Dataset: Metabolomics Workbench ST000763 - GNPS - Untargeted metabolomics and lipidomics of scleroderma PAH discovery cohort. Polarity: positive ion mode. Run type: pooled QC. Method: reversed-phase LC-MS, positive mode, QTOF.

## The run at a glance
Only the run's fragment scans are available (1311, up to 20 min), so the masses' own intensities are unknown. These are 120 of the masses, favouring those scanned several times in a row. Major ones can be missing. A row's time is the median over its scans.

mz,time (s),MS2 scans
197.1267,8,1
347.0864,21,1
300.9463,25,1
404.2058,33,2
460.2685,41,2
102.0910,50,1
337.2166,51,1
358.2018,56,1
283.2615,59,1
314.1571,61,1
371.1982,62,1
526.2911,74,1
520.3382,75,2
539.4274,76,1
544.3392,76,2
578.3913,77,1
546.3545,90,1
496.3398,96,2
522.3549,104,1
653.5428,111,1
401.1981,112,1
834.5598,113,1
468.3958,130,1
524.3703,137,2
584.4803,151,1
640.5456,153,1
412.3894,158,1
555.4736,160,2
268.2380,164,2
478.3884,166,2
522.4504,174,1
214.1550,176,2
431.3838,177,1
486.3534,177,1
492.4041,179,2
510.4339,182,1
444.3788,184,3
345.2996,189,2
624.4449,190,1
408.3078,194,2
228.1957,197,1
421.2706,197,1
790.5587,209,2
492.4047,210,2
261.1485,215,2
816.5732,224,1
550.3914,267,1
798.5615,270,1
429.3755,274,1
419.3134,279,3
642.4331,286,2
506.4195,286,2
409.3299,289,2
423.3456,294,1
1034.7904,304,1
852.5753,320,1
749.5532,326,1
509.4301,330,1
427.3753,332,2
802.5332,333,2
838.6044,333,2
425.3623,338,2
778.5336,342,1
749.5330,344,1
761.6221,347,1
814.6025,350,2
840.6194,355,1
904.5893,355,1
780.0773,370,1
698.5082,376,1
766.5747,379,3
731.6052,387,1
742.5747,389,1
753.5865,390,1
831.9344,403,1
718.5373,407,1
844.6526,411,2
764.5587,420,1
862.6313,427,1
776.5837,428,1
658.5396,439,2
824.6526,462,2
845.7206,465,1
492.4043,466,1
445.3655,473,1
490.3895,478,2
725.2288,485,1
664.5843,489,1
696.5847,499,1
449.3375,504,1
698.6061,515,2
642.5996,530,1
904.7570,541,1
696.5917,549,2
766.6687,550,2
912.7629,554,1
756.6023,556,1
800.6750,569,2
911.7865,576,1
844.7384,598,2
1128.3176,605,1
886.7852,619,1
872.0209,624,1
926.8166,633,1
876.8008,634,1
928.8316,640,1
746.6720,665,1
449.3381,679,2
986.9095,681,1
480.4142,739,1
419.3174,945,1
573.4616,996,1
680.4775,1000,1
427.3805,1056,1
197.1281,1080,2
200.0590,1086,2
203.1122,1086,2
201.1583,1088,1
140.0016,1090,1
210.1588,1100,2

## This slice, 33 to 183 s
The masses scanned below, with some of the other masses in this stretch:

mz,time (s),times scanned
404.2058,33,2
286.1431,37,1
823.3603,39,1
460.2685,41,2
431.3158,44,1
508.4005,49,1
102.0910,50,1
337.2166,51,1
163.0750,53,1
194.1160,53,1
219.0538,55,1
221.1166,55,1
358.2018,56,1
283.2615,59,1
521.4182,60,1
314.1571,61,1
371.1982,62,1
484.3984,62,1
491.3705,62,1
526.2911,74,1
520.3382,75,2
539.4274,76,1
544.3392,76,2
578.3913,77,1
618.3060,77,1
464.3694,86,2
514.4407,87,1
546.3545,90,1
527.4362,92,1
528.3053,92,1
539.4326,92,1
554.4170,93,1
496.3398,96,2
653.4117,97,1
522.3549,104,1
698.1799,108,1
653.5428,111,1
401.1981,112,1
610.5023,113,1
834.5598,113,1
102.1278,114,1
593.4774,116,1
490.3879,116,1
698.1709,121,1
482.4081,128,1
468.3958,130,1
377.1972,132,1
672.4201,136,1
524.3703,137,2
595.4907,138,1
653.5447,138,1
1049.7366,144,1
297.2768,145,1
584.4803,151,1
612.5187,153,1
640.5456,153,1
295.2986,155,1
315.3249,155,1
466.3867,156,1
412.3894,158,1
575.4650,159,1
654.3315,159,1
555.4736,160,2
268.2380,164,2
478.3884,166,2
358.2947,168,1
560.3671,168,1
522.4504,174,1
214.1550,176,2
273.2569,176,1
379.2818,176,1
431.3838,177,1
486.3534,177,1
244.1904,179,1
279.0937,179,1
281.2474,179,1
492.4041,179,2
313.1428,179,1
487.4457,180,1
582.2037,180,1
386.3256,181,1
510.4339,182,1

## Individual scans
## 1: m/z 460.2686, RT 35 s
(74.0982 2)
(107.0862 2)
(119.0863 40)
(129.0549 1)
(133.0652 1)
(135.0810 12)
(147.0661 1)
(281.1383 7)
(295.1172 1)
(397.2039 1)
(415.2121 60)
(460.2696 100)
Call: Neutral losses: C2H7N to 415.2121. Tentative composition C26H38NO6+.

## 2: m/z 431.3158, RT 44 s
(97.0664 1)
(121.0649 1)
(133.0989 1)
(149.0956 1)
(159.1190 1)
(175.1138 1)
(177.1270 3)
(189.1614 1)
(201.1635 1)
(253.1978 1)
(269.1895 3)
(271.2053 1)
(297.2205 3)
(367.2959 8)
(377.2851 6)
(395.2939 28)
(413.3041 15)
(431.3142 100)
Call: [M+H]+ of C27H42O4; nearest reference CC(CCCC(C)C1CCC2C3C(O)CC4=CC(=O)CCC4(C)C3CCC12C)C(=O)O, or a close isomer. The isomer CC(CCCC(C)C1CCC2C3C(O)C=C4CC(=O)CCC4(C)C3CCC12C)C(=O)O fits about as well.

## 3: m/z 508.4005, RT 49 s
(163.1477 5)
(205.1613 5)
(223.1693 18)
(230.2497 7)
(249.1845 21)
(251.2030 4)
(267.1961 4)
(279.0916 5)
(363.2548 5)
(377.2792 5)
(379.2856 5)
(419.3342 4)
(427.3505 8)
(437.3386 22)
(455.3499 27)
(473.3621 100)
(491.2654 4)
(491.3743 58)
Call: Likely formula C30H50O5 ([M+NH4]+, ion C30H54NO5+).

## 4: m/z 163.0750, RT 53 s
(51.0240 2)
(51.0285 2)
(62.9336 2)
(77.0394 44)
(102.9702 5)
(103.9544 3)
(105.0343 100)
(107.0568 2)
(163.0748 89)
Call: Composition C10H11O2+; not identified further.
Structure candidates, most likely first:
32% Allyl benzoate, C=CCOC(=O)c1ccccc1 as [M+H]+
7% Benzoylacetone, CC(=O)CC(=O)c1ccccc1 as [M+H]+
4% cyclopropyl benzoate, O=C(OC1CC1)c1ccccc1 as [M+H]+
3% 3-hydroxypropyl benzoate, O=C(OCCCO)c1ccccc1 as [M+H-H2O]+
3% 2-hydroxypropyl benzoate, CC(O)COC(=O)c1ccccc1 as [M+H-H2O]+
51% none of these

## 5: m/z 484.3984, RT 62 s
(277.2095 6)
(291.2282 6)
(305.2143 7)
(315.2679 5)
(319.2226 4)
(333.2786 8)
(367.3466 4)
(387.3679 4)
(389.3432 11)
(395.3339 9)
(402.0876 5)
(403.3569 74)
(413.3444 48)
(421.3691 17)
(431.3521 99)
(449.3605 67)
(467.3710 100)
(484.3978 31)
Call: Tentative composition C28H54NO5+.

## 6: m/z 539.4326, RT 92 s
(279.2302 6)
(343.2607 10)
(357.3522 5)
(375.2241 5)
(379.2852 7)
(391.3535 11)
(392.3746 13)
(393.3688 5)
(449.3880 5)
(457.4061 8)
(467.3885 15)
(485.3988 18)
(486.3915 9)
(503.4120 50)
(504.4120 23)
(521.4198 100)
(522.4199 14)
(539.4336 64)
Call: Neutral losses: 2 H2O to 503.4120. Tentative composition C32H59O6+.
Structure candidates for C32H58O6 [M+H]+, most likely first:
13% 13,20-dioxodotriacontanedioic acid, O=C(O)CCCCCCCCCCCC(=O)CCCCCCC(=O)CCCCCCCCCCCC(=O)O
87% none of these

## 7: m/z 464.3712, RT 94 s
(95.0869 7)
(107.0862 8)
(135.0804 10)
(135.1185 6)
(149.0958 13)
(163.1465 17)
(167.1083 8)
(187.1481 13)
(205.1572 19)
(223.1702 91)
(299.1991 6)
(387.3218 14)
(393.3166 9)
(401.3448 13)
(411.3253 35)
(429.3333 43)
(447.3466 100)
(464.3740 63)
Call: Neutral losses: NH3 to 447.3466. Likely formula C28H46O4 ([M+NH4]+, ion C28H50NO4+).

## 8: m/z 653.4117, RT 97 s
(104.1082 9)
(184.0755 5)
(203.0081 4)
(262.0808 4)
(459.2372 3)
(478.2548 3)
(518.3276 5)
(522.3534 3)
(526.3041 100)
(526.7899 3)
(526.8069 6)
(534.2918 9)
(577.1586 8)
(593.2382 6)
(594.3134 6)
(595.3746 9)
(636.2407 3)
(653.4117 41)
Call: Fragments with one fitting formula: 104.1082 C5H14NO+. Formula candidates: C33H57N4O9+, score 0.09. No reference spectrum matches.

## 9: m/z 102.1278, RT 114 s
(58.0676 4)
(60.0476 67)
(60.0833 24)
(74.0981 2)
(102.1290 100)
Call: Tentative composition C6H16N+.

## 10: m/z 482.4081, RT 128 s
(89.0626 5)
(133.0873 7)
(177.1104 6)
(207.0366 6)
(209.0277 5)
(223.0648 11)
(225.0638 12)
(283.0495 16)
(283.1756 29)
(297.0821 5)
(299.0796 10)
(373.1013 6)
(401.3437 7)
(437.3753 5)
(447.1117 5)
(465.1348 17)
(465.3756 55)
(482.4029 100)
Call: Likely formula C25H52O7 ([M+NH4]+, ion C25H56NO7+).

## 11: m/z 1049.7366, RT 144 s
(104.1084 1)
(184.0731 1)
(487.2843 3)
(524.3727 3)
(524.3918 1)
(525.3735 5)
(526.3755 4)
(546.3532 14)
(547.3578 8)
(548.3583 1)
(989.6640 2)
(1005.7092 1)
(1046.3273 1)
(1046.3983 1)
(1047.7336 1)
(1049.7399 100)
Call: Tentative composition C52H109N2O14P2+. The selected precursor is its M+2 isotope peak.

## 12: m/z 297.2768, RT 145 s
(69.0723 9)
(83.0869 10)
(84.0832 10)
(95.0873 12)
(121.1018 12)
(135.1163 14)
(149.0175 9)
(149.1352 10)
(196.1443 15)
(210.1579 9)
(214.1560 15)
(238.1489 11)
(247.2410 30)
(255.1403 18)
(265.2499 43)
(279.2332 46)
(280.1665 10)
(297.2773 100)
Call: Composition C19H37O2+; not identified further. This scan alone may not settle the call.

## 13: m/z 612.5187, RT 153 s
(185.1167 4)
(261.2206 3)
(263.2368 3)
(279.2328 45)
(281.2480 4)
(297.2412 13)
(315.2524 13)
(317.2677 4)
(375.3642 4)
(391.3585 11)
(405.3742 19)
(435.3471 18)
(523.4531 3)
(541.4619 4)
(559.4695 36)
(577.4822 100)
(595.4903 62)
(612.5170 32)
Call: Neutral losses: H2O + NH3 to 577.4822. Likely formula C36H66O6 ([M+NH4]+, ion C36H70NO6+).

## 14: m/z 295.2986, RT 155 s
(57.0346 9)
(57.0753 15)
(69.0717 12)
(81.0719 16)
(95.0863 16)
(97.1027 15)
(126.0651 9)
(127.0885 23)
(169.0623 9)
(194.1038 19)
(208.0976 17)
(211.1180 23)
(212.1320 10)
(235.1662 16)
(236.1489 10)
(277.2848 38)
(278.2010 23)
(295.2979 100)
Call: Fragments with one fitting formula: 95.0863 C7H11+, 57.0346 C3H5O+. No confident formula. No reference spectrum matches.

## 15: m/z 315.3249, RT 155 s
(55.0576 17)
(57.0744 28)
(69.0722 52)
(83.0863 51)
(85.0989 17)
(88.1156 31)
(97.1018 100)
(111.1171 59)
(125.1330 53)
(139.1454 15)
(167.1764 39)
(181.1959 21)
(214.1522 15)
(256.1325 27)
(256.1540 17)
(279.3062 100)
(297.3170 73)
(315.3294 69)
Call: Neutral losses: H2O to 297.3170, 2 H2O to 279.3062. Fragments with one fitting formula: 111.1171 C8H15+, 97.1018 C7H13+, 83.0863 C6H11+. Formula candidates: C20H43O2+, score 0.86. The first would be C20H42O2 as [M+H]+. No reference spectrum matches.

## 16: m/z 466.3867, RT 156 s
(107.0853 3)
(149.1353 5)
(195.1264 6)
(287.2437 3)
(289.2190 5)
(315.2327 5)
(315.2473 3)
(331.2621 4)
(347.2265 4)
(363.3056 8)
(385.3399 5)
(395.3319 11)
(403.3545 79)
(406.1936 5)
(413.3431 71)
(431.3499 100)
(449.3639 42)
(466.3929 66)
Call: Neutral losses: NH3 to 449.3639, H2O + NH3 to 431.3499. Tentative composition C28H52NO4+. This spectrum alone may not be enough to confirm it.

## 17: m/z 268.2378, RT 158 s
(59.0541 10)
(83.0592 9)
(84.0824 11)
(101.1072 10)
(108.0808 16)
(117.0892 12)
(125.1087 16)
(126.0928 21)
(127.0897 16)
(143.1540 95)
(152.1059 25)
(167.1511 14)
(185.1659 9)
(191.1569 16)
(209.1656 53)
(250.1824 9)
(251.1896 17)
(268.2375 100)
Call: Neutral losses: C3H9N to 209.1656. Fragments with one fitting formula: 143.1540 C8H19N2+, 125.1087 C7H13N2+, 108.0808 C7H10N+, 101.1072 C5H13N2+. Formula candidates: C15H30N3O+, score 0.17. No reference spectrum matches.

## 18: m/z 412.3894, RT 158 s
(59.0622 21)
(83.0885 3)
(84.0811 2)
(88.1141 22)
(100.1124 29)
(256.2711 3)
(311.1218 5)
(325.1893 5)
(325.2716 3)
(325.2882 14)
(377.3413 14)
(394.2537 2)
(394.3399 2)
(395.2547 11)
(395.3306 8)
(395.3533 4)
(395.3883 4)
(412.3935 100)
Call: Tentative composition C24H50N3O2+. This scan alone may not settle the call.

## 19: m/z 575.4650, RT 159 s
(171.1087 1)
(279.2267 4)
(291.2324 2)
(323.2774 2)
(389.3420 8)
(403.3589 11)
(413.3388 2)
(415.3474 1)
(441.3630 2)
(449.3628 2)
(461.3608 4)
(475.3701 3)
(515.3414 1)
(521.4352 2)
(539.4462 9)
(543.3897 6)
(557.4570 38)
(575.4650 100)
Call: Neutral losses: H2O to 557.4570, 2 H2O to 539.4462. Tentative composition C36H63O5+. This scan alone may not settle the call.

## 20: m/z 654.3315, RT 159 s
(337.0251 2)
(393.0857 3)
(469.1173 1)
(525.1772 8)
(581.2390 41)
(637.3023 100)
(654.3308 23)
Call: Tentative composition C33H54NO8P2+. This scan alone may not settle the call.

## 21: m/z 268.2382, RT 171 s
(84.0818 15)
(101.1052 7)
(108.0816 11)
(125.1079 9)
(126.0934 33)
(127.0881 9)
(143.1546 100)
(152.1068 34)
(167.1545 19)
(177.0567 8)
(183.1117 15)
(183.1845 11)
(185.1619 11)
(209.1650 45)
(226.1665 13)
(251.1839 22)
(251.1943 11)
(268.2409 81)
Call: Neutral losses: C3H9N to 209.1650. Fragments with one fitting formula: 167.1545 C10H19N2+, 143.1546 C8H19N2+, 125.1079 C7H13N2+, 108.0816 C7H10N+, 84.0818 C5H10N+. Commonly read as 84.0818 (lysine or pipecolate immonium), though other structures fit. Formula candidates: C15H30N3O+, score 0.22. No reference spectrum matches.

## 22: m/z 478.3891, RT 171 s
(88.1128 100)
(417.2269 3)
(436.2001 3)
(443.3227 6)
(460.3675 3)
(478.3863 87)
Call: Fragments with one fitting formula: 88.1128 C5H14N+. Formula candidates: C29H52NO4+, score 0.54. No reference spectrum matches.

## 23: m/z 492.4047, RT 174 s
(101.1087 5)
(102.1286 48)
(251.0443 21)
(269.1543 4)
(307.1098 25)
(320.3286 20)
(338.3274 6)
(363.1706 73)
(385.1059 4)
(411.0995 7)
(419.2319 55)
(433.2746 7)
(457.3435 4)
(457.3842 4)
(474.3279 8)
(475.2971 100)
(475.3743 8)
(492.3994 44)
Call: Tentative composition C30H54NO4+. This spectrum alone may not be enough to confirm it.

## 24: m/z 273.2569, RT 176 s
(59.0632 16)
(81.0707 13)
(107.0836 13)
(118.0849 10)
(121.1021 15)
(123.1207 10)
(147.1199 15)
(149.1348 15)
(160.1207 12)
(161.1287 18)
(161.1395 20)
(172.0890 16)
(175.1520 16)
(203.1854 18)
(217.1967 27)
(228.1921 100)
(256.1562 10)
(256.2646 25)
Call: Fragments with one fitting formula: 121.1021 C9H13+, 81.0707 C6H9+. No confident formula. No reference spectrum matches.

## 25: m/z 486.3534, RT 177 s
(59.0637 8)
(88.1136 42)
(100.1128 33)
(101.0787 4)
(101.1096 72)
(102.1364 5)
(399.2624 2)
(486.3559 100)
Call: Tentative composition C28H49NNaO4+. This ion alone may not settle the call.

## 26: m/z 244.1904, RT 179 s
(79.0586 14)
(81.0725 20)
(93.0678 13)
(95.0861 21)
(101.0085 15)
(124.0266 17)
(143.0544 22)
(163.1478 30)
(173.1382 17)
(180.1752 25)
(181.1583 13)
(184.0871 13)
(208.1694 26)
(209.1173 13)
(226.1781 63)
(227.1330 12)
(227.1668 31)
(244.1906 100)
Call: Neutral losses: 2 H2O to 208.1694, CH2O2 + H2O to 180.1752. Likely formula C13H25NO3 ([M+H]+, ion C13H26NO3+).

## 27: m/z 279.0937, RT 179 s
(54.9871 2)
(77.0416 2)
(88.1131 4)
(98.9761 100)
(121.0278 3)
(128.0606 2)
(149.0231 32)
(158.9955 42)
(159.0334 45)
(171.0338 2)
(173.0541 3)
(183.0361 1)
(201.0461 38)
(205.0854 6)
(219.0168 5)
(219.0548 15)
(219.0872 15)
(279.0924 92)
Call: Composition C18H16OP+; not identified further. Some main peaks are unassigned, so the spectrum may be mixed.

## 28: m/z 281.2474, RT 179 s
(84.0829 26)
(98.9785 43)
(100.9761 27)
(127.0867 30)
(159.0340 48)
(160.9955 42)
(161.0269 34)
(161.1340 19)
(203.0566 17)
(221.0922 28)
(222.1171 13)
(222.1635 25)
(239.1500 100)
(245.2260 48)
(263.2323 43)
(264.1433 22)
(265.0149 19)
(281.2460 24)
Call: Neutral losses: 2 H2O to 245.2260. Tentative composition C18H33O2+.

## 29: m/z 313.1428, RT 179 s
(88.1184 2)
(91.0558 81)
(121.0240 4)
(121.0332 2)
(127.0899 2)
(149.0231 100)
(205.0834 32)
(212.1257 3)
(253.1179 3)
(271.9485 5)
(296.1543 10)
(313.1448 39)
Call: Composition C19H21O4+; not identified further. This scan alone may not settle the call.

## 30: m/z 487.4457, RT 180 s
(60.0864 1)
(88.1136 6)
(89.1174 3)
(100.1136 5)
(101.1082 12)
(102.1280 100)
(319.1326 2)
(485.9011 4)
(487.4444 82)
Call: Tentative composition C28H59N2O4+. This ion alone may not settle the call.

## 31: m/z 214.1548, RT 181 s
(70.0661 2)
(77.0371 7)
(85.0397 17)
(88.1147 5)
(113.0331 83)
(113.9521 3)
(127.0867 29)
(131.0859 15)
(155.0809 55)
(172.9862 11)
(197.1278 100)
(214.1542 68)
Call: Neutral losses: C3H9N to 155.0809. Tentative composition C10H20N3O2+.

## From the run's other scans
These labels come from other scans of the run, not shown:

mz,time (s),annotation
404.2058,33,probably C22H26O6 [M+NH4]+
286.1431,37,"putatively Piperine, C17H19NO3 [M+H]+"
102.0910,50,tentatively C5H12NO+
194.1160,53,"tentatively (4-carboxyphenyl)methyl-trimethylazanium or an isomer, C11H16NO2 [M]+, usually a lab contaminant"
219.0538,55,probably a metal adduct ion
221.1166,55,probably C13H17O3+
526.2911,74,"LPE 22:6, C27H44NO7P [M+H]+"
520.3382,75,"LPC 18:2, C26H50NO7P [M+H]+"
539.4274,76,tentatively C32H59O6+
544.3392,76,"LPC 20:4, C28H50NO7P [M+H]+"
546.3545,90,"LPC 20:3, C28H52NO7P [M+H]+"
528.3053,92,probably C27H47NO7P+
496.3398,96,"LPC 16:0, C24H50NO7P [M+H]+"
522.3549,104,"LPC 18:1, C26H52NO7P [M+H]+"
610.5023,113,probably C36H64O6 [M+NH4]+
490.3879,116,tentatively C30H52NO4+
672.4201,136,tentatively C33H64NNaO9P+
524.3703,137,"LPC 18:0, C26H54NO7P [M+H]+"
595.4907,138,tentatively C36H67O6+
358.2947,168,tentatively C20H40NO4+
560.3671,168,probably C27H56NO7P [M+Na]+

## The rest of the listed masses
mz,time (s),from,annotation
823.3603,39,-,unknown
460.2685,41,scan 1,tentatively C26H38NO6+
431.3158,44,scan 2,"tentatively CC(CCCC(C)C1CCC2C3C(O)CC4=CC(=O)CCC4(C)C3CCC12C)C(=O)O or an isomer, C27H42O4 [M+H]+"
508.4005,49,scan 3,probably C30H50O5 [M+NH4]+
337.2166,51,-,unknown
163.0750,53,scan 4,C10H11O2+
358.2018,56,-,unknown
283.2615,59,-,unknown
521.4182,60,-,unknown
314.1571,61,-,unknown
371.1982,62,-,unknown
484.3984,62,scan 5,tentatively C28H54NO5+
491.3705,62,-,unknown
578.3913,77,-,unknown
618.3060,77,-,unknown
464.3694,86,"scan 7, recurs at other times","probably C28H46O4 [M+NH4]+ (perhaps background, or a peak's tail)"
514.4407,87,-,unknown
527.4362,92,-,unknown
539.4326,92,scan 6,tentatively C32H59O6+
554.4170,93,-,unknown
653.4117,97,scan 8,unknown
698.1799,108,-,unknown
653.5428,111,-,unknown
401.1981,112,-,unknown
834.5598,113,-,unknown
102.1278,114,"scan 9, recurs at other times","tentatively C6H16N+ (perhaps background, or a peak's tail)"
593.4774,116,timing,probably [M+H]+ of the molecule that gives 610.5023 (C36H64O6)
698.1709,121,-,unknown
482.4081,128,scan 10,probably C25H52O7 [M+NH4]+
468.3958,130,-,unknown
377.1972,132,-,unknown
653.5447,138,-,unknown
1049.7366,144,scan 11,perhaps an isotope peak of C52H109N2O14P2+
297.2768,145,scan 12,probably C19H37O2+
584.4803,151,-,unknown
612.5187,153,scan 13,probably C36H66O6 [M+NH4]+
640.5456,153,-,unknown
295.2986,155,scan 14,unknown
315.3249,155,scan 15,unknown
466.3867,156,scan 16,tentatively C28H52NO4+
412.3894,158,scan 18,tentatively C24H50N3O2+
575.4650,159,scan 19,tentatively C36H63O5+
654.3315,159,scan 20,tentatively C33H54NO8P2+
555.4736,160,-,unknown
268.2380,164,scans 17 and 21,unknown
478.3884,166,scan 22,unknown
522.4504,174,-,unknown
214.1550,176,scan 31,tentatively C10H20N3O2+
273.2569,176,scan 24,unknown
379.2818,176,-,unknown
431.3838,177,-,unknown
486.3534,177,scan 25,tentatively C28H49NNaO4+
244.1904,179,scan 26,probably C13H25NO3 [M+H]+
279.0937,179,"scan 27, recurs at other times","probably C18H16OP+ (the spectrum may be mixed) (perhaps background, or a peak's tail)"
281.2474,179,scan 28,tentatively C18H33O2+
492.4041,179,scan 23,tentatively C30H54NO4+
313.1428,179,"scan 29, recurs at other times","probably C19H21O4+ (perhaps background, or a peak's tail)"
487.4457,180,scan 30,tentatively C28H59N2O4+
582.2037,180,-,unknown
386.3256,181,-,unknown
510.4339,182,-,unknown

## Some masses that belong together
- At 113 s, 2 masses probably come from one molecule, C36H64O6: 610.5023 [M+NH4]+ and 593.4774 [M+H]+.